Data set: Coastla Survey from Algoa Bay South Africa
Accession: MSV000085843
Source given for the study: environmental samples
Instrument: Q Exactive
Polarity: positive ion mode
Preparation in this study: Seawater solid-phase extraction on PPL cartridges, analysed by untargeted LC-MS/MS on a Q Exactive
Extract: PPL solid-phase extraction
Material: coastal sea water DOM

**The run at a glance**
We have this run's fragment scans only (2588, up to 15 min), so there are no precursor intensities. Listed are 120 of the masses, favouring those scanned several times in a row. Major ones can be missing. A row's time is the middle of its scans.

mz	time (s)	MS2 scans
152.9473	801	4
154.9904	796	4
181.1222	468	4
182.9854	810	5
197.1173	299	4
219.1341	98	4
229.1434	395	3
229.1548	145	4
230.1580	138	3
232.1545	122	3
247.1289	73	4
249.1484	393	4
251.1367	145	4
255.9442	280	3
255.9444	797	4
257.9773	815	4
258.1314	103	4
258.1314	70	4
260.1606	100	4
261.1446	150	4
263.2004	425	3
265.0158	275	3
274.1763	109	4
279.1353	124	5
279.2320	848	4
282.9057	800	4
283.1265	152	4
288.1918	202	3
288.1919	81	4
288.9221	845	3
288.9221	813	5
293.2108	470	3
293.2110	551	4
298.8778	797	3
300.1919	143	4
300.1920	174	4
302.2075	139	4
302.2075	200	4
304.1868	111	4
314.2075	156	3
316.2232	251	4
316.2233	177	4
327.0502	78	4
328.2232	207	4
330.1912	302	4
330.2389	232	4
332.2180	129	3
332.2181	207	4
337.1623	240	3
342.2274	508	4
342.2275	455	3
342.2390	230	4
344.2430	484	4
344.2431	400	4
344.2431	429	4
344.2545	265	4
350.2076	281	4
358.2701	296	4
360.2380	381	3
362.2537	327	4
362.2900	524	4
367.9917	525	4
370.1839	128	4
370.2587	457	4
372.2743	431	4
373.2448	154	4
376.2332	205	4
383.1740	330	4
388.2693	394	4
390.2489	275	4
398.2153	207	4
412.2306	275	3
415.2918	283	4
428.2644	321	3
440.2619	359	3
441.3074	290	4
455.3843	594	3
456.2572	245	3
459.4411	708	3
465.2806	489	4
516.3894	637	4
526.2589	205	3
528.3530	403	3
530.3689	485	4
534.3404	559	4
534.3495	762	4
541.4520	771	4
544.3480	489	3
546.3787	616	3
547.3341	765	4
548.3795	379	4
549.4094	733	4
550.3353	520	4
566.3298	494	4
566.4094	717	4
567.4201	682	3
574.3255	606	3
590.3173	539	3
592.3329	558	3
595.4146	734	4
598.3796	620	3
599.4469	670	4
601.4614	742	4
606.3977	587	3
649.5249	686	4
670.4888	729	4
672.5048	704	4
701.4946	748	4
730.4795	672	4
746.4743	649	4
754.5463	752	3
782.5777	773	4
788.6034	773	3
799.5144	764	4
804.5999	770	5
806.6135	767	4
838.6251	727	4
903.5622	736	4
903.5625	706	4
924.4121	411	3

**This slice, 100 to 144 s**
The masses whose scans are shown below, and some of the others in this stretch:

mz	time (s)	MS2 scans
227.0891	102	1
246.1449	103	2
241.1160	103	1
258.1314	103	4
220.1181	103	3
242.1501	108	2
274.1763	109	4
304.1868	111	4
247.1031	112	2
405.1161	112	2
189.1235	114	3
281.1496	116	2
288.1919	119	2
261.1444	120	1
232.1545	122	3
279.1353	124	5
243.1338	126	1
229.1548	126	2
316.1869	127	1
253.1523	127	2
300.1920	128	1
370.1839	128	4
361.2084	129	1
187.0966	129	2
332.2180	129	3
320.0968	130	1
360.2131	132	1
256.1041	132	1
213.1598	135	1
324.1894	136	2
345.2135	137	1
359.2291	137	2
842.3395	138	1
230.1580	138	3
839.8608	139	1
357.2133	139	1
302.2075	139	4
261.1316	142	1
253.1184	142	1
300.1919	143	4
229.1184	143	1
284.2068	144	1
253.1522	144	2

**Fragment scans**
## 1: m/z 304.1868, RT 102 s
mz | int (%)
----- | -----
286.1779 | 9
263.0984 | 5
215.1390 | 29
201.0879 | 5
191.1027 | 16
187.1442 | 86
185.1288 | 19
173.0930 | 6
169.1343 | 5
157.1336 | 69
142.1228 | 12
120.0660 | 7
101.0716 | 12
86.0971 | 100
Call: C13H26N3O5+; most likely C13H25N3O5 as [M+H]+. No structure assigned.
Chance of each structure for C13H25N3O5 [M+H]+:
- Leu-Ala-Thr, CC(C)CC(N)C(=O)NC(C)C(=O)NC(C(=O)O)C(C)O, p=0.11
- something else, p=0.89
Assigned peaks:
- 215.1390 C10H19N2O3+ loss of C3H7NO2
- 201.0879 C8H13N2O4+ loss of C5H13NO
- 191.1027 C7H15N2O4+ loss of C6H11NO
- 187.1442 C9H19N2O2+ loss of C4H7NO3
- 185.1288 C9H17N2O2+ loss of C4H9NO3
- 173.0930 C7H13N2O3+ loss of C6H13NO2
- 169.1343 C9H17N2O+ loss of C4H9NO4
- 157.1336 C8H17N2O+ loss of C5H9NO4
- 142.1228 C8H16NO+ loss of C5H10N2O4
- 120.0660 C4H10NO3+ loss of C9H16N2O2
- 101.0716 C4H9N2O+
- 86.0971 C5H12N+

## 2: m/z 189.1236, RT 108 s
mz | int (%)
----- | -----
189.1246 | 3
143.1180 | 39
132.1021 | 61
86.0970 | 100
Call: C8H17N2O3+; most likely C8H16N2O3 as [M+H]+. No structure assigned. Likely class: Carboxylic acids and derivatives.
Chance of each structure for C8H16N2O3 [M+H]+:
- Gly-Ile, CCC(C)C(NC(=O)CN)C(=O)O, p=0.16
- Gly-Leu, CC(C)CC(NC(=O)CN)C(=O)O, p=0.12
- something else, p=0.72
Assigned peaks:
- 189.1246 C8H17N2O3+ (precursor)
- 143.1180 C7H15N2O+ loss of CH2O2
- 132.1021 C6H14NO2+ loss of C2H3NO
- 86.0970 C5H12N+ loss of C3H5NO3

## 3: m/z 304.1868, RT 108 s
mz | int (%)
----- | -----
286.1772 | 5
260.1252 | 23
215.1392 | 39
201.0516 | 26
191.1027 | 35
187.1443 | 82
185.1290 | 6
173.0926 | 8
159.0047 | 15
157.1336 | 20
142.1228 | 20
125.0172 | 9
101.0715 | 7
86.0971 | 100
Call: C13H26N3O5+; most likely C13H25N3O5 as [M+H]+. No structure assigned.
Chance of each structure for C13H25N3O5 [M+H]+:
- Leu-Ala-Thr, CC(C)CC(N)C(=O)NC(C)C(=O)NC(C(=O)O)C(C)O, p=0.11
- something else, p=0.89
Assigned peaks:
- 286.1772 C13H24N3O4+ loss of H2O
- 260.1252 C10H18N3O5+ loss of C3H8
- 215.1392 C10H19N2O3+ loss of C3H7NO2
- 191.1027 C7H15N2O4+ loss of C6H11NO
- 187.1443 C9H19N2O2+ loss of C4H7NO3
- 185.1290 C9H17N2O2+ loss of C4H9NO3
- 173.0926 C7H13N2O3+ loss of C6H13NO2
- 159.0047 C4H3N2O5+
- 157.1336 C8H17N2O+ loss of C5H9NO4
- 142.1228 C8H16NO+ loss of C5H10N2O4
- 101.0715 C4H9N2O+
- 86.0971 C5H12N+

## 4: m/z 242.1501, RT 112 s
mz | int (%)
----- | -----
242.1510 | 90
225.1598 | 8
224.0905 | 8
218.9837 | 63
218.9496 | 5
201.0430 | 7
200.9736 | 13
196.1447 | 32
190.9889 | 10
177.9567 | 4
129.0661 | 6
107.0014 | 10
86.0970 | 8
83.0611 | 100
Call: Ion formula C11H20N3O3+; adduct and structure open. Another ion of the same compound would help confirm this.
Assigned peaks:
- 242.1510 C11H20N3O3+ (precursor)
- 196.1447 C10H18N3O+ loss of CH2O2
- 129.0661 C5H9N2O2+ loss of C6H11NO
- 86.0970 C5H12N+ loss of C6H8N2O3
- 83.0611 C4H7N2+ loss of C7H13NO3

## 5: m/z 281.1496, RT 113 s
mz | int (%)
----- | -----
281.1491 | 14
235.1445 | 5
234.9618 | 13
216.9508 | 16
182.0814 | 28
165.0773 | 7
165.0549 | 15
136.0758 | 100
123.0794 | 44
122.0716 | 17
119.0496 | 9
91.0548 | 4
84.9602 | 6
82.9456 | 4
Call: C14H21N2O4+; most likely C14H20N2O4 as [M+H]+. No structure assigned. Likely class: Carboxylic acids and derivatives.
Chance of each structure for C14H20N2O4 [M+H]+:
- 2-(5-aminopentanoylamino)-3-(4-hydroxyphenyl)propanoic acid, NCCCCC(=O)NC(Cc1ccc(O)cc1)C(=O)O, p=0.07
- Val-Tyr, CC(C)C(N)C(=O)NC(Cc1ccc(O)cc1)C(=O)O, p=0.06
- something else, p=0.87
Assigned peaks:
- 281.1491 C14H21N2O4+ (precursor)
- 235.1445 C13H19N2O2+ loss of CH2O2
- 182.0814 C9H12NO3+ loss of C5H9NO
- 165.0549 C9H9O3+ loss of C5H12N2O
- 136.0758 C8H10NO+ loss of C6H11NO3
- 119.0496 C8H7O+ loss of C6H14N2O3
- 91.0548 C7H7+ loss of C7H14N2O4

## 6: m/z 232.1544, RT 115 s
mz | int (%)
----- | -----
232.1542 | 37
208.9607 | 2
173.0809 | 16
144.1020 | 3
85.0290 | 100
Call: acylcarnitine; CAR 4:0; C11H21NO4; [M+H]+.
Assigned peaks:
- 232.1542 C11H22NO4+ (precursor)
- 173.0809 C8H13O4+ loss of C3H9N
- 85.0290 C4H5O2+ loss of C7H17NO2

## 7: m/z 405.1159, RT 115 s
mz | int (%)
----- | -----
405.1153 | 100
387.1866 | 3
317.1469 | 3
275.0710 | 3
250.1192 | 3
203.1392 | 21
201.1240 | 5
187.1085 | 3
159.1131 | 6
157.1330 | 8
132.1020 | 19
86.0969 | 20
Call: Low-mass fragments fit 159.1131 C7H15N2O2+, 132.1020 C6H14NO2+, 86.0969 C5H12N+. Commonly read as 86.0969 (leucine or isoleucine immonium), though other structures fit. No formula scored well. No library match.

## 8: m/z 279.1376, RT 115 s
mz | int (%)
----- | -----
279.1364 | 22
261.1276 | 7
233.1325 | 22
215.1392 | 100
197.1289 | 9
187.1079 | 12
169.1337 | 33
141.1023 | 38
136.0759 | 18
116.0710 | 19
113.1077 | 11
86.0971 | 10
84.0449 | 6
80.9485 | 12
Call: C11H23N2O4S+; most likely C11H22N2O4S as [M+H]+. No structure assigned. Likely class: Carboxylic acids and derivatives.
Assigned peaks:
- 279.1364 C11H23N2O4S+ (precursor)
- 261.1276 C11H21N2O3S+ loss of H2O
- 233.1325 C10H21N2O2S+ loss of CH2O2
- 215.1392 C10H19N2O3+ loss of CH4OS
- 197.1289 C10H17N2O2+
- 187.1079 C8H15N2O3+ loss of C3H8OS
- 169.1337 C9H17N2O+ loss of C2H6O3S
- 141.1023 C7H13N2O+ loss of C4H10O3S
- 136.0759 C8H10NO+
- 116.0710 C5H10NO2+ loss of C6H13NO2S
- 113.1077 C6H13N2+ loss of C5H10O4S
- 86.0971 C5H12N+ loss of C6H11NO4S
- 84.0449 C4H6NO+ loss of C7H17NO3S

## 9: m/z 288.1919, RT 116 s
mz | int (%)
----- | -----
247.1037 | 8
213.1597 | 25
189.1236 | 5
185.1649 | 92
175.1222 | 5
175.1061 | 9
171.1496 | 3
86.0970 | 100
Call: C13H26N3O4+; most likely C13H25N3O4 as [M+H]+. No structure assigned. Likely class: Polypeptides.
Assigned peaks:
- 213.1597 C11H21N2O2+ loss of C2H5NO2
- 189.1236 C8H17N2O3+ loss of C5H9NO
- 185.1649 C10H21N2O+ loss of C3H5NO3
- 86.0970 C5H12N+

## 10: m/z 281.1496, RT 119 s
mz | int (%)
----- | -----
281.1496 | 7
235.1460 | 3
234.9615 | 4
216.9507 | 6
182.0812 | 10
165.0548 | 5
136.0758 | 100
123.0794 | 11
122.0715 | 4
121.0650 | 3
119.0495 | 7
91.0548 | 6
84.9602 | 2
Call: Ion formula C14H21N2O4+; adduct and structure open. Likely class: Carboxylic acids and derivatives.
Assigned peaks:
- 281.1496 C14H21N2O4+ (precursor)
- 182.0812 C9H12NO3+ loss of C5H9NO
- 165.0548 C9H9O3+ loss of C5H12N2O
- 136.0758 C8H10NO+ loss of C6H11NO3
- 119.0495 C8H7O+ loss of C6H14N2O3
- 91.0548 C7H7+ loss of C7H14N2O4

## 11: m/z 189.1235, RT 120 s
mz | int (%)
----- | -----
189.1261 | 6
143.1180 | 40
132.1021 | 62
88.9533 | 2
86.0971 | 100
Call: Ion formula C8H17N2O3+; adduct and structure open. Likely class: Carboxylic acids and derivatives.
Assigned peaks:
- 143.1180 C7H15N2O+ loss of CH2O2
- 132.1021 C6H14NO2+ loss of C2H3NO
- 86.0971 C5H12N+ loss of C3H5NO3

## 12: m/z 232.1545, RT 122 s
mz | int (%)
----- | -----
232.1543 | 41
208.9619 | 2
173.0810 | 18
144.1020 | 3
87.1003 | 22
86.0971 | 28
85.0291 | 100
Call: Lipid: CAR 4:0 (C11H21NO4, [M+H]+).
Assigned peaks:
- 232.1543 C11H22NO4+ (precursor)
- 173.0810 C8H13O4+ loss of C3H9N
- 86.0971 C5H12N+ loss of C6H10O4
- 85.0291 C4H5O2+ loss of C7H17NO2

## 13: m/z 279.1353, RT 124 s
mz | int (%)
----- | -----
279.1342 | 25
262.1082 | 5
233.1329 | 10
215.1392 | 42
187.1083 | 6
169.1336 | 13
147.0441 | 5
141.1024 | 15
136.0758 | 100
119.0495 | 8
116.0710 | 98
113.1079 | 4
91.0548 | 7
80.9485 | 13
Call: C14H19N2O4+; most likely C14H18N2O4 as [M+H]+. No structure assigned.
Assigned peaks:
- 279.1342 C14H19N2O4+ (precursor)
- 262.1082 C14H16NO4+ loss of NH3
- 187.1083 C8H15N2O3+ loss of C6H4O
- 147.0441 C9H7O2+ loss of C5H12N2O2
- 141.1024 C7H13N2O+ loss of C7H6O3
- 136.0758 C8H10NO+ loss of C6H9NO3
- 119.0495 C8H7O+ loss of C6H12N2O3
- 116.0710 C5H10NO2+ loss of C9H9NO2
- 113.1079 C6H13N2+ loss of C8H6O4
- 91.0548 C7H7+ loss of C7H12N2O4

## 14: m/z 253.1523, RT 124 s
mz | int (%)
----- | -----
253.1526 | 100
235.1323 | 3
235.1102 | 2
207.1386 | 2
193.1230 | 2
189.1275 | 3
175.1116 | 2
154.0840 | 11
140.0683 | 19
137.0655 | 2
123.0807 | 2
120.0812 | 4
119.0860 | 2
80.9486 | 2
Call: C11H22N2NaO3+; most likely C11H22N2O3 as [M+Na]+. No structure assigned. Likely class: Carboxylic acids and derivatives.
Assigned peaks:
- 253.1526 C11H22N2NaO3+ (precursor)
- 154.0840 C6H13NNaO2+ loss of C5H9NO
- 140.0683 C5H11NNaO2+ loss of C6H11NO
- 123.0807 C8H11O+
- 120.0812 C8H10N+
- 119.0860 C9H11+

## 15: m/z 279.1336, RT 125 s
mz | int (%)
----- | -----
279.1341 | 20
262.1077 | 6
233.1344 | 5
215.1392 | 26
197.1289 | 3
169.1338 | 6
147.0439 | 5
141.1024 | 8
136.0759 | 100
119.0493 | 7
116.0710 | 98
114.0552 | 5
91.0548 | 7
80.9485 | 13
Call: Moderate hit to tyrosyl-proline, NC(Cc1ccc(O)cc1)C(=O)N1CCCC1C(=O)O; C14H18N2O4 as [M+H]+. The formula is firmer than the structure.
Assigned peaks:
- 279.1341 C14H19N2O4+ (precursor)
- 262.1077 C14H16NO4+ loss of NH3
- 147.0439 C9H7O2+ loss of C5H12N2O2
- 136.0759 C8H10NO+ loss of C6H9NO3
- 119.0493 C8H7O+ loss of C6H12N2O3
- 116.0710 C5H10NO2+ loss of C9H9NO2
- 114.0552 C5H8NO2+ loss of C9H11NO2
- 91.0548 C7H7+ loss of C7H12N2O4

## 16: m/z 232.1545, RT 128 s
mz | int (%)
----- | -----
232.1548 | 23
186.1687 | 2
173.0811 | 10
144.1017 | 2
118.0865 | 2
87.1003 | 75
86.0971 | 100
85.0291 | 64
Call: Lipid: CAR 4:0 (C11H21NO4, [M+H]+).
Assigned peaks:
- 232.1548 C11H22NO4+ (precursor)
- 173.0811 C8H13O4+ loss of C3H9N
- 86.0971 C5H12N+ loss of C6H10O4
- 85.0291 C4H5O2+ loss of C7H17NO2

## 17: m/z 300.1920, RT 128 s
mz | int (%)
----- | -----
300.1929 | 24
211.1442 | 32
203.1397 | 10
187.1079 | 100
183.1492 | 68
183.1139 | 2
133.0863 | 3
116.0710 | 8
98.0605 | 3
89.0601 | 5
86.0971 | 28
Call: C14H26N3O4+; most likely C14H25N3O4 as [M+H]+. No structure assigned.
Assigned peaks:
- 300.1929 C14H26N3O4+ (precursor)
- 211.1442 C11H19N2O2+ loss of C3H7NO2
- 203.1397 C9H19N2O3+ loss of C5H7NO
- 187.1079 C8H15N2O3+ loss of C6H11NO
- 183.1492 C10H19N2O+ loss of C4H7NO3
- 116.0710 C5H10NO2+ loss of C9H16N2O2
- 86.0971 C5H12N+

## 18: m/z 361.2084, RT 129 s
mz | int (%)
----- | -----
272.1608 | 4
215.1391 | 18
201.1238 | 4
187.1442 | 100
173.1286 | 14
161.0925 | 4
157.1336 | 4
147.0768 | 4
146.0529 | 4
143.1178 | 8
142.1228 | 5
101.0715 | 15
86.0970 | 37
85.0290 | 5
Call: C15H29N4O6+; most likely C15H28N4O6 as [M+H]+. No structure assigned.
Chance of each structure for C15H28N4O6 [M+H]+:
- Leu-Thr-Gln, CC(C)CC(N)C(=O)NC(C(=O)NC(CCC(N)=O)C(=O)O)C(C)O, p=0.11
- Thr-Ile-Gln, CCC(C)C(NC(=O)C(N)C(C)O)C(=O)NC(CCC(N)=O)C(=O)O, p=0.07
- CCC(C)C(NC(=O)C(N)C(C)O)C(=O)NCC(=O)NC(C)C(=O)O (in silico), p=0.03
- something else, p=0.79
Assigned peaks:
- 215.1391 C10H19N2O3+ loss of C5H10N2O3
- 187.1442 C9H19N2O2+ loss of C6H10N2O4
- 173.1286 C8H17N2O2+ loss of C7H12N2O4
- 161.0925 C6H13N2O3+
- 147.0768 C5H11N2O3+
- 143.1178 C7H15N2O+
- 142.1228 C8H16NO+
- 101.0715 C4H9N2O+
- 86.0970 C5H12N+
- 85.0290 C4H5O2+

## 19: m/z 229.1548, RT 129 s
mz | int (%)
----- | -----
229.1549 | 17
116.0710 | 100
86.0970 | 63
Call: C11H21N2O3+; most likely C11H20N2O3 as [M+H]+. No structure assigned. Likely class: Carboxylic acids and derivatives.
Chance of each structure for C11H20N2O3 [M+H]+:
- H-Ile-Pro-OH, CCC(C)C(N)C(=O)N1CCCC1C(=O)O, p=0.29
- Leucylproline, CC(C)CC(N)C(=O)N1CCCC1C(=O)O, p=0.17
- something else, p=0.54
Assigned peaks:
- 229.1549 C11H21N2O3+ (precursor)
- 116.0710 C5H10NO2+ loss of C6H11NO
- 86.0970 C5H12N+ loss of C6H9NO3

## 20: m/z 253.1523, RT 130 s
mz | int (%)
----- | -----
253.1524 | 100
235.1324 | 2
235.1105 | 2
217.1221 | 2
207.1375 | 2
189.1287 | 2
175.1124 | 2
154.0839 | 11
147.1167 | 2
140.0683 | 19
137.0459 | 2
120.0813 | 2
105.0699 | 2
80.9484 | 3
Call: C11H22N2NaO3+; most likely C11H22N2O3 as [M+Na]+. No structure assigned. Likely class: Carboxylic acids and derivatives.
Assigned peaks:
- 253.1524 C11H22N2NaO3+ (precursor)
- 154.0839 C6H13NNaO2+ loss of C5H9NO
- 140.0683 C5H11NNaO2+ loss of C6H11NO
- 120.0813 C8H10N+
- 105.0699 C8H9+

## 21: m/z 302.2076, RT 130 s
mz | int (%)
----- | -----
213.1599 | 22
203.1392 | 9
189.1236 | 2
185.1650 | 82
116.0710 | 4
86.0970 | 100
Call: C14H28N3O4+; most likely C14H27N3O4 as [M+H]+. No structure assigned. Likely class: Polypeptides.
Assigned peaks:
- 213.1599 C11H21N2O2+ loss of C3H7NO2
- 203.1392 C9H19N2O3+ loss of C5H9NO
- 185.1650 C10H21N2O+ loss of C4H7NO3
- 86.0970 C5H12N+

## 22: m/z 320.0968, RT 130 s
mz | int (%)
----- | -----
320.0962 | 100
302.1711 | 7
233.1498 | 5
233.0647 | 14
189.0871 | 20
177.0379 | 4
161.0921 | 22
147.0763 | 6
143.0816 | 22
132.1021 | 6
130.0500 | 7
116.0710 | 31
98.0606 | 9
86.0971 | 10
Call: Low-mass fragments fit 161.0921 C6H13N2O3+, 147.0763 C5H11N2O3+, 143.0816 C6H11N2O2+, 132.1021 C6H14NO2+, 130.0500 C5H8NO3+, 116.0710 C5H10NO2+, 98.0606 C5H8NO+, 86.0971 C5H12N+. Commonly read as 86.0971 (leucine or isoleucine immonium), though other structures fit. No formula scored well. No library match.

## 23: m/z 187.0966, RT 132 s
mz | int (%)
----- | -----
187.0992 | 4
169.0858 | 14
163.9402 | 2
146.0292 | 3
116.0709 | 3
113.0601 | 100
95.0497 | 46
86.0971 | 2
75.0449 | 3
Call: C9H15O4+; most likely C9H14O4 as [M+H]+. No structure assigned.
Chance of each structure for C9H14O4 [M+H]+:
- 1,3-dihydroxypropan-2-yl hex-5-ynoate, C#CCCCC(=O)OC(CO)CO, p=0.09
- C#CCCCC(=O)OCC(O)CO (in silico), p=0.05
- something else, p=0.86
Assigned peaks:
- 169.0858 C9H13O3+ loss of H2O
- 113.0601 C6H9O2+ loss of C3H6O2
- 95.0497 C6H7O+ loss of C3H8O3

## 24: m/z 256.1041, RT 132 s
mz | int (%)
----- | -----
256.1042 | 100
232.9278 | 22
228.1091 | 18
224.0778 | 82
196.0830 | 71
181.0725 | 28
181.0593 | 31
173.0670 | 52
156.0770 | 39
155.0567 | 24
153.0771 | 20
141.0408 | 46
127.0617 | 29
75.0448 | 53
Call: C9H14N5O4+; most likely C9H13N5O4 as [M+H]+. No structure assigned.
Assigned peaks:
- 256.1042 C9H14N5O4+ (precursor)
- 228.1091 C8H14N5O3+ loss of CO
- 224.0778 C8H10N5O3+ loss of CH4O
- 196.0830 C7H10N5O2+ loss of C2H4O2
- 181.0725 C7H9N4O2+ loss of C2H5NO2
- 181.0593 C6H7N5O2+•
- 173.0670 C5H9N4O3+ loss of C4H5NO
- 156.0770 C6H10N3O2+ loss of C3H4N2O2
- 155.0567 C5H7N4O2+ loss of C4H7NO2
- 153.0771 C6H9N4O+ loss of C3H5NO3
- 141.0408 C4H5N4O2+ loss of C5H9NO2
- 127.0617 C4H7N4O+ loss of C5H7NO3
- 75.0448 C3H7O2+ loss of C6H7N5O2

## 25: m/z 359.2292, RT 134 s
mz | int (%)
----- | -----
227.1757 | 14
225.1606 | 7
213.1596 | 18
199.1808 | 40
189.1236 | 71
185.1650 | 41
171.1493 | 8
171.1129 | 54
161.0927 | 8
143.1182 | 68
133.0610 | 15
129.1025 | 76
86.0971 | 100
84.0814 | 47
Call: C16H31N4O5+; most likely C16H30N4O5 as [M+H]+. No structure assigned.
Assigned peaks:
- 227.1757 C12H23N2O2+ loss of C4H8N2O3
- 225.1606 C12H21N2O2+ loss of C4H10N2O3
- 213.1596 C11H21N2O2+ loss of C5H10N2O3
- 199.1808 C11H23N2O+ loss of C5H8N2O4
- 189.1236 C8H17N2O3+ loss of C8H14N2O2
- 185.1650 C10H21N2O+ loss of C6H10N2O4
- 171.1493 C9H19N2O+ loss of C7H12N2O4
- 171.1129 C8H15N2O2+ loss of C8H16N2O3
- 161.0927 C6H13N2O3+ loss of C10H18N2O2
- 143.1182 C7H15N2O+
- 133.0610 C4H9N2O3+
- 129.1025 C6H13N2O+
- 86.0971 C5H12N+
- 84.0814 C5H10N+

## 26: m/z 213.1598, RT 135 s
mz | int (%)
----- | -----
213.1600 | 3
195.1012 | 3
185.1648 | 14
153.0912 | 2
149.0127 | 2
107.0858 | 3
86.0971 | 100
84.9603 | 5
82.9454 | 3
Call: Ion formula C11H21N2O2+; adduct and structure open.
Assigned peaks:
- 213.1600 C11H21N2O2+ (precursor)
- 185.1648 C10H21N2O+ loss of CO
- 86.0971 C5H12N+ loss of C6H9NO2

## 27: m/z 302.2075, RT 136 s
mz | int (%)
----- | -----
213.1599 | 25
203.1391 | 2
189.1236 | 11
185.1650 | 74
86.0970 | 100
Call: C14H28N3O4+; most likely C14H27N3O4 as [M+H]+. No structure assigned. Likely class: Polypeptides.
Assigned peaks:
- 213.1599 C11H21N2O2+ loss of C3H7NO2
- 189.1236 C8H17N2O3+ loss of C6H11NO
- 185.1650 C10H21N2O+ loss of C4H7NO3
- 86.0970 C5H12N+

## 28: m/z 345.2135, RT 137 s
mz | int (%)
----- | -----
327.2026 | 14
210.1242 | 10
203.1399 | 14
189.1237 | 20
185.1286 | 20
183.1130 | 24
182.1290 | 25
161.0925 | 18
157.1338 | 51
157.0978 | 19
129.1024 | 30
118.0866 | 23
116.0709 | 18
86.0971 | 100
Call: C15H29N4O5+; most likely C15H28N4O5 as [M+H]+. No structure assigned.
Assigned peaks:
- 327.2026 C15H27N4O4+ loss of H2O
- 210.1242 C10H16N3O2+ loss of C5H13NO3
- 203.1399 C9H19N2O3+ loss of C6H10N2O2
- 189.1237 C8H17N2O3+ loss of C7H12N2O2
- 185.1286 C9H17N2O2+ loss of C6H12N2O3
- 183.1130 C9H15N2O2+ loss of C6H14N2O3
- 182.1290 C9H16N3O+ loss of C6H13NO4
- 161.0925 C6H13N2O3+ loss of C9H16N2O2
- 157.1338 C8H17N2O+ loss of C7H12N2O4
- 157.0978 C7H13N2O2+ loss of C8H16N2O3
- 129.1024 C6H13N2O+
- 118.0866 C5H12NO2+
- 116.0709 C5H10NO2+
- 86.0971 C5H12N+

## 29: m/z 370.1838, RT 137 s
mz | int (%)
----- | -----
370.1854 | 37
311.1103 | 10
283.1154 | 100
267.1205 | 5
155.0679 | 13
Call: Ion formula probably C16H29NNaO7+. Another ion of the same compound would help confirm this.
Assigned peaks:
- 370.1854 C16H29NNaO7+ (precursor)
- 311.1103 C13H20NaO7+ loss of C3H9N
- 283.1154 C12H20NaO6+ loss of C4H9NO
- 267.1205 C12H20NaO5+ loss of C4H9NO2
- 155.0679 C6H12NaO3+

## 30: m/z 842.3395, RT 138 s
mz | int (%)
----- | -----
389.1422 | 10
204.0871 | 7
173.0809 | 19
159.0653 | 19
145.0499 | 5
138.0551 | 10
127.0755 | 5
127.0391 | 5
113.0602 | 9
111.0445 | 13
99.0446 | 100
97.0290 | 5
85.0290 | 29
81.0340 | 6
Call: Low-mass fragments fit 138.0551 C7H8NO2+, 113.0602 C6H9O2+, 111.0445 C6H7O2+, 99.0446 C5H7O2+, 85.0290 C4H5O2+, 81.0340 C5H5O+. No formula scored well. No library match.

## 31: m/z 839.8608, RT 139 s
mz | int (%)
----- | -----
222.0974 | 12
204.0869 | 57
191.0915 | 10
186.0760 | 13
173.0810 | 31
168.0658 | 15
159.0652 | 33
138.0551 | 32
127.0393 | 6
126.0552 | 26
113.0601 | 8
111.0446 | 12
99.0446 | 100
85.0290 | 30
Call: Low-mass fragments fit 168.0658 C8H10NO3+, 138.0551 C7H8NO2+, 127.0393 C6H7O3+, 126.0552 C6H8NO2+, 113.0601 C6H9O2+, 111.0446 C6H7O2+, 99.0446 C5H7O2+, 85.0290 C4H5O2+. No formula scored well. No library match.

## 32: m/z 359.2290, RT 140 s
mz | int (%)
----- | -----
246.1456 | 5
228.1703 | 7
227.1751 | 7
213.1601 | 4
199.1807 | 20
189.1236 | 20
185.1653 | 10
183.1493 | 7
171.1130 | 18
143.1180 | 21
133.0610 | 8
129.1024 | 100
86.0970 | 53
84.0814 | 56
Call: Tentatively Ile-Leu-Asn, CCC(C)C(N)C(=O)NC(CC(C)C)C(=O)NC(CC(N)=O)C(=O)O or a related isomer (C16H30N4O5, [M+H]+). Likely class: Polypeptides.
Chance of each structure for C16H30N4O5 [M+H]+:
- Ile-Leu-Asn, CCC(C)C(N)C(=O)NC(CC(C)C)C(=O)NC(CC(N)=O)C(=O)O, p=0.05
- Leu-Ile-Asn, CCC(C)C(NC(=O)C(N)CC(C)C)C(=O)NC(CC(N)=O)C(=O)O, p=0.04
- Leu-Leu-Asn, CC(C)CC(N)C(=O)NC(CC(C)C)C(=O)NC(CC(N)=O)C(=O)O, p=0.04
- Ile-Ile-Asn, CCC(C)C(N)C(=O)NC(C(=O)NC(CC(N)=O)C(=O)O)C(C)CC, p=0.03
- something else, p=0.84
Assigned peaks:
- 246.1456 C10H20N3O4+ loss of C6H11NO
- 228.1703 C11H22N3O2+ loss of C5H9NO3
- 227.1751 C12H23N2O2+ loss of C4H8N2O3
- 213.1601 C11H21N2O2+ loss of C5H10N2O3
- 199.1807 C11H23N2O+ loss of C5H8N2O4
- 189.1236 C8H17N2O3+ loss of C8H14N2O2
- 185.1653 C10H21N2O+ loss of C6H10N2O4
- 183.1493 C10H19N2O+ loss of C6H12N2O4
- 171.1130 C8H15N2O2+ loss of C8H16N2O3
- 143.1180 C7H15N2O+
- 133.0610 C4H9N2O3+
- 129.1024 C6H13N2O+
- 86.0970 C5H12N+
- 84.0814 C5H10N+

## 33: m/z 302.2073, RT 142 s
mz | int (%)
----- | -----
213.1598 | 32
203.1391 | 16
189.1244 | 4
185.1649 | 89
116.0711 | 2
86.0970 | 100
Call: C14H28N3O4+; most likely C14H27N3O4 as [M+H]+. No structure assigned.
Assigned peaks:
- 213.1598 C11H21N2O2+ loss of C3H7NO2
- 203.1391 C9H19N2O3+ loss of C5H9NO
- 185.1649 C10H21N2O+ loss of C4H7NO3
- 86.0970 C5H12N+

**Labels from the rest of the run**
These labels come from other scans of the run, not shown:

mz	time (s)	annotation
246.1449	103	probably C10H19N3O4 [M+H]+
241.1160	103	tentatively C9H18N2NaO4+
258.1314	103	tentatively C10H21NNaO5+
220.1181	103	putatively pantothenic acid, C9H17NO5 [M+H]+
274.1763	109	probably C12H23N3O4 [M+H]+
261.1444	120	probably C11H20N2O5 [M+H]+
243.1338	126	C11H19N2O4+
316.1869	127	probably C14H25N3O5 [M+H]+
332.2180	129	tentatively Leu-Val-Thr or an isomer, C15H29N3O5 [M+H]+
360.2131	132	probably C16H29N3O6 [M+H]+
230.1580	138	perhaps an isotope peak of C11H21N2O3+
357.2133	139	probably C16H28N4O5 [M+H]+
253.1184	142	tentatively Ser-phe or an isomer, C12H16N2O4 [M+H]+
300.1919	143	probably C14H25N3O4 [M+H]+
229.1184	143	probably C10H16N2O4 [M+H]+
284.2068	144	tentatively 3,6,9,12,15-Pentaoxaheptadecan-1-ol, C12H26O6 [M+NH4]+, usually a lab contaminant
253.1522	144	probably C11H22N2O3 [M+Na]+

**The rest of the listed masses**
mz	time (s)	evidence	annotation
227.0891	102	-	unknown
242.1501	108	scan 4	probably C11H20N3O3+
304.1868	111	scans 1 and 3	probably C13H25N3O5 [M+H]+
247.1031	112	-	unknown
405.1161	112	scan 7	unknown
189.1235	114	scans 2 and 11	probably C8H16N2O3 [M+H]+
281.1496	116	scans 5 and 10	probably C14H20N2O4 [M+H]+
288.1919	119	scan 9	probably C13H25N3O4 [M+H]+
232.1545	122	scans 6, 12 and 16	CAR 4:0, C11H21NO4 [M+H]+
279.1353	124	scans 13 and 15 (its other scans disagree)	tentatively tyrosyl-proline or an isomer, C14H18N2O4 [M+H]+
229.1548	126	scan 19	probably C11H20N2O3 [M+H]+
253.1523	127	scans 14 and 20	probably C11H22N2O3 [M+Na]+
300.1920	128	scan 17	probably C14H25N3O4 [M+H]+
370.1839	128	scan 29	tentatively C16H29NNaO7+
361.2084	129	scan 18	probably C15H28N4O6 [M+H]+
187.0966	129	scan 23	probably C9H14O4 [M+H]+
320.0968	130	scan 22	unknown
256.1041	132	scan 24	probably C9H13N5O4 [M+H]+
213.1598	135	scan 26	C11H21N2O2+
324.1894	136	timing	probably [M+Na]+ of the molecule that gives 302.2075 (C14H27N3O4)
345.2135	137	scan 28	probably C15H28N4O5 [M+H]+
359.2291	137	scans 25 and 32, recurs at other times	tentatively Ile-Leu-Asn or an isomer, C16H30N4O5 [M+H]+ (perhaps background, or a peak's tail)
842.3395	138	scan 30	unknown
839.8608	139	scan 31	unknown
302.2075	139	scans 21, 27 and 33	probably C14H27N3O4 [M+H]+
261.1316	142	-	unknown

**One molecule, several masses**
- At 139 s, 2 masses probably come from one molecule, C14H27N3O4: 302.2075 [M+H]+ and 324.1894 [M+Na]+.